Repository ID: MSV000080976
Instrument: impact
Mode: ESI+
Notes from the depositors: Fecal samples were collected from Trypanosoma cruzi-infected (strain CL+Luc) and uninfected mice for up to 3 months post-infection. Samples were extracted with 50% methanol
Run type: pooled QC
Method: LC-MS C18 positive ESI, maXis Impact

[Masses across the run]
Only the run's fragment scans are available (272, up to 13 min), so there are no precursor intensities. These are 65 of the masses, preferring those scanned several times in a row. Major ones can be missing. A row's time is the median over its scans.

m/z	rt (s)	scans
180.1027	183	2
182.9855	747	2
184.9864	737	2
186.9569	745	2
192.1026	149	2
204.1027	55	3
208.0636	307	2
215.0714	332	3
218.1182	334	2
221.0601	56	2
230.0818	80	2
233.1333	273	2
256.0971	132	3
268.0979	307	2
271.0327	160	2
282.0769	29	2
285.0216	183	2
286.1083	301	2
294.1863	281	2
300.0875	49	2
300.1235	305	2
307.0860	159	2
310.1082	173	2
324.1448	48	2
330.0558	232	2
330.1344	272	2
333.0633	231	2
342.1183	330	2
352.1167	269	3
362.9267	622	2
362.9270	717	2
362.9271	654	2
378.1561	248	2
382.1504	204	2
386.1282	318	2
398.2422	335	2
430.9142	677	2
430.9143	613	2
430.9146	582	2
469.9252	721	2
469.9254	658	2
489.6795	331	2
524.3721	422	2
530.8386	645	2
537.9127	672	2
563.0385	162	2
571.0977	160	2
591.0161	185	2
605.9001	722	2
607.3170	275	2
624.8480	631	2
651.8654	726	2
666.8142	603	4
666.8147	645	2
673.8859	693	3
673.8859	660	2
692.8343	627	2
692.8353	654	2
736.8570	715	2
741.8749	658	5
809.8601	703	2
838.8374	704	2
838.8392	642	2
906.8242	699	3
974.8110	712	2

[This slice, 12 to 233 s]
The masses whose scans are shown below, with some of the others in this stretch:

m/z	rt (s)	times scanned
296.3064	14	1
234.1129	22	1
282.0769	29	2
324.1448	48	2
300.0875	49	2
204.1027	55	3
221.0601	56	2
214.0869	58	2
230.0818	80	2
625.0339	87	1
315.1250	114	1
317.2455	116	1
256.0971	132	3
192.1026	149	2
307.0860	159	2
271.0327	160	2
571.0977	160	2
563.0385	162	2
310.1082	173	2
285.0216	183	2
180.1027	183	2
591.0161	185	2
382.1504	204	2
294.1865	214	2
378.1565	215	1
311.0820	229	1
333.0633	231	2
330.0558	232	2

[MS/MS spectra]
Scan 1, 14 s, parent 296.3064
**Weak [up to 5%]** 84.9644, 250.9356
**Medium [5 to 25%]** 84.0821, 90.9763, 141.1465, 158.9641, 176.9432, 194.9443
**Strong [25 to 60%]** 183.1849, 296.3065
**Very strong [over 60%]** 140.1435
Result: Ion formula C18H38N3+; adduct and structure open.

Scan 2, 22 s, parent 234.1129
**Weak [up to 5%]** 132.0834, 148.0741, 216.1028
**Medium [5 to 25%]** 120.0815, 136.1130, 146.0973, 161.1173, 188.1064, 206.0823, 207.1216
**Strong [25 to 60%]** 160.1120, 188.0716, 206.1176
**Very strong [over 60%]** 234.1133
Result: Likely formula C13H15NO3 ([M+H]+, ion C13H16NO3+).

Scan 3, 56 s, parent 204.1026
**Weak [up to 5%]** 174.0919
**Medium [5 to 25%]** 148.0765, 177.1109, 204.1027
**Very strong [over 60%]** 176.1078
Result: Likely formula C12H13NO2 ([M+H]+, ion C12H14NO2+).
Chance of each structure for C12H13NO2 [M+H]+:
1-ethyl-5-hydroxy-2-methylindole-3-carbaldehyde, CCn1c(C)c(C=O)c2cc(O)ccc21: 0.34
something else: 0.66

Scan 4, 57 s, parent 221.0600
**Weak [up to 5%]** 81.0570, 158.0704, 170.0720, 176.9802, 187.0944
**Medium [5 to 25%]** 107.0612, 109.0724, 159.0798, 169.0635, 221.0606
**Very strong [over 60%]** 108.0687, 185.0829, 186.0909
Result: Likely formula C10H9ClN4 ([M+H]+, ion C10H10ClN4+).
Chance of each structure for C10H9ClN4 [M+H]+:
4-N-(6-chloropyridazin-3-yl)benzene-1,4-diamine, Nc1ccc(Nc2ccc(Cl)nn2)cc1: 0.29
4-N-(5-chloropyrimidin-2-yl)benzene-1,4-diamine, Nc1ccc(Nc2ncc(Cl)cn2)cc1: 0.04
Nc1ccc(Nc2nccc(Cl)n2)cc1 (in silico): 0.03
something else: 0.64

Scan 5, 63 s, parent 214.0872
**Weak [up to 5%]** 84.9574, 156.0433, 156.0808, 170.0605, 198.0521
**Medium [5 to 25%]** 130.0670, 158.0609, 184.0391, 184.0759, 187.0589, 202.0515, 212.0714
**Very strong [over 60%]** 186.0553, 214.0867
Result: Ion formula C13H12NO2+; adduct and structure open.

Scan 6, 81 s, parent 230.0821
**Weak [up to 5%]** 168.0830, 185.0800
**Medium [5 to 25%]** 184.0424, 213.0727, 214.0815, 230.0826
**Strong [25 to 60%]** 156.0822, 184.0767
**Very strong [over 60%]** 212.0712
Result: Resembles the [M+H]+ spectrum of 2-hydroxy-1-phenyl-5,6,7,8-tetrahydropyrrolizin-3-one (O=C1C(=O)N2CCCC2C1c1ccccc1, m/z 216.1019); the precursor differs by +O -H2. Ion C13H12NO3+, neutral C13H11NO3. The scaffold is a hypothesis.

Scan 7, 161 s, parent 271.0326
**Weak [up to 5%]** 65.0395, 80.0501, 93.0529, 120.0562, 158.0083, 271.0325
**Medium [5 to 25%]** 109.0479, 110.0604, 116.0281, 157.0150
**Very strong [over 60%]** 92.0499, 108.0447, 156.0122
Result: C9H10N4O2S2, seen as [M+H]+. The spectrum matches sulfamethizole, n1nc(C)sc1NS(=O)(=O)c1ccc(N)cc1 (MSI level 2).

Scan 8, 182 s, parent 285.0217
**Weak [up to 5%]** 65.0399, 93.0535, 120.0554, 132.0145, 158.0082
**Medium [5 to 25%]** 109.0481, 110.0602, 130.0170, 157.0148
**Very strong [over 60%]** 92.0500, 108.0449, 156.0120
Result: [M+H]+ of Sulfachloropyridazine (C10H9ClN4O2S); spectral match. Nc1ccc(S(=O)(=O)Nc2ccc(Cl)nn2)cc1

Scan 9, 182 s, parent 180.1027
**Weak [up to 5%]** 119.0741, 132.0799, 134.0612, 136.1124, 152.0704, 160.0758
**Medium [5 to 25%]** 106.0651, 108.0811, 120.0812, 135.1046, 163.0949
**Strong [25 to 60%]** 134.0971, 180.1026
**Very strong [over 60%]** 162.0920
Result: Likely formula C10H13NO2 ([M+H]+, ion C10H14NO2+).

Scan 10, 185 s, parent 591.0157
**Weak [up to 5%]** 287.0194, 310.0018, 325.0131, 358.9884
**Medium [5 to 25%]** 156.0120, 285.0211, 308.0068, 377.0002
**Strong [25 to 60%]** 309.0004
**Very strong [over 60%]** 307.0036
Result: Appears at about the same time as scan 8, and the two masses fit one molecule, C10H9ClN4O2S, as [M+H]+ there and [2M+Na]+ here. The ion is then C20H18Cl2N8NaO4S2+.

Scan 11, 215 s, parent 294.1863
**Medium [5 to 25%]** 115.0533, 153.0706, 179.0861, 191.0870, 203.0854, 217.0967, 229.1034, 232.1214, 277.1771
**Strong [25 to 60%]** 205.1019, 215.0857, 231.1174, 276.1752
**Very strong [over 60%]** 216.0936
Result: Likely formula C20H23NO ([M+H]+, ion C20H24NO+). Class: Dibenzocycloheptenes.
Chance of each structure for C20H23NO [M+H]+:
E-10-Hydroxyamitriptyline, CN(C)CCC=C1c2ccccc2CC(O)c2ccccc21: 0.47
CN(C)CCCC1(O)C=c2ccccc2=Cc2ccccc21: 0.09
CN(C)CCCC1(O)c2ccccc2C=Cc2ccccc21: 0.05
something else: 0.39

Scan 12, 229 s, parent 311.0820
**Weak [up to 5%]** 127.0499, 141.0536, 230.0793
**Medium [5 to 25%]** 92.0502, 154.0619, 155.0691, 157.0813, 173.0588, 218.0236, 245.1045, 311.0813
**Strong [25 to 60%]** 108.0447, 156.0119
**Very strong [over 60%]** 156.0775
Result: Ion formula C12H15N4O4S+; adduct and structure open.

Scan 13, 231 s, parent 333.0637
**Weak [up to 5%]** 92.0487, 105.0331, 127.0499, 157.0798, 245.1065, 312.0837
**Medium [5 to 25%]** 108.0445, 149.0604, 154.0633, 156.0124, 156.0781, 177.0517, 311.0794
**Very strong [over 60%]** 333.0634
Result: Likely Sulfadimethoxine, COc1cc(NS(=O)(=O)c2ccc(N)cc2)nc(OC)n1 or a close isomer (C12H14N4O4S, [M+Na]+).
Chance of each structure for C12H14N4O4S [M+Na]+:
Sulfadimethoxine, COc1cc(NS(=O)(=O)c2ccc(N)cc2)nc(OC)n1: 0.35
Sulfadoxine, COc1ncnc(NS(=O)(=O)c2ccc(N)cc2)c1OC: 0.04
something else: 0.61

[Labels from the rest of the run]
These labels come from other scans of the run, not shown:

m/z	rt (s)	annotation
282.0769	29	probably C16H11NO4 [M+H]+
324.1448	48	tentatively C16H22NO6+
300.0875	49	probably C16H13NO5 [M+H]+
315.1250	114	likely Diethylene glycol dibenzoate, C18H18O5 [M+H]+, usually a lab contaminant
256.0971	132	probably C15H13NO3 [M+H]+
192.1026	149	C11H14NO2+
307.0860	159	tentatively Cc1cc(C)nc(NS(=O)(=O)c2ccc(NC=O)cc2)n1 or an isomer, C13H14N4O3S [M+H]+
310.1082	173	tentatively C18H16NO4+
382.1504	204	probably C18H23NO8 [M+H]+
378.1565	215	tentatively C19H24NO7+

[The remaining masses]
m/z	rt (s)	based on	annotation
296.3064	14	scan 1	C18H38N3+
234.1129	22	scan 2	probably C13H15NO3 [M+H]+
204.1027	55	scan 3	probably C12H13NO2 [M+H]+
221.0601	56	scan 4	probably C10H9ClN4 [M+H]+
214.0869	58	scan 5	C13H12NO2+
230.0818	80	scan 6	probably C13H11NO3 [M+H]+
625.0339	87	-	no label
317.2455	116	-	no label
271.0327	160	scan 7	putatively sulfamethizole, C9H10N4O2S2 [M+H]+, often an added standard
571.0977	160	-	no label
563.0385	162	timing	probably [2M+Na]+ of the molecule that gives 271.0327 (putatively sulfamethizole), often an added standard
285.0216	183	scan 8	putatively Sulfachloropyridazine, C10H9ClN4O2S [M+H]+, often an added standard
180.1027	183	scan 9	probably C10H13NO2 [M+H]+
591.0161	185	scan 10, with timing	probably [2M+Na]+ of the molecule that gives 285.0216 (putatively Sulfachloropyridazine), often an added standard
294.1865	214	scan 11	probably C20H23NO [M+H]+
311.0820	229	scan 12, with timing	probably [M+H]+ of the molecule that gives 333.0633 (likely Sulfadimethoxine or an isomer), often an added standard
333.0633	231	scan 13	likely Sulfadimethoxine or an isomer, C12H14N4O4S [M+Na]+, often an added standard
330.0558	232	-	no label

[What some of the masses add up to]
- At 160 s, 2 masses probably come from one molecule, putatively sulfamethizole (C9H10N4O2S2), often an added standard: 271.0327 [M+H]+ and 563.0385 [2M+Na]+.
- At 183 s, 2 masses probably come from one molecule, putatively Sulfachloropyridazine (C10H9ClN4O2S), often an added standard: 285.0216 [M+H]+ and 591.0161 [2M+Na]+.
- At 231 s, 2 masses probably come from one molecule, likely Sulfadimethoxine or an isomer (C12H14N4O4S), often an added standard: 333.0633 [M+Na]+ and 311.0820 [M+H]+.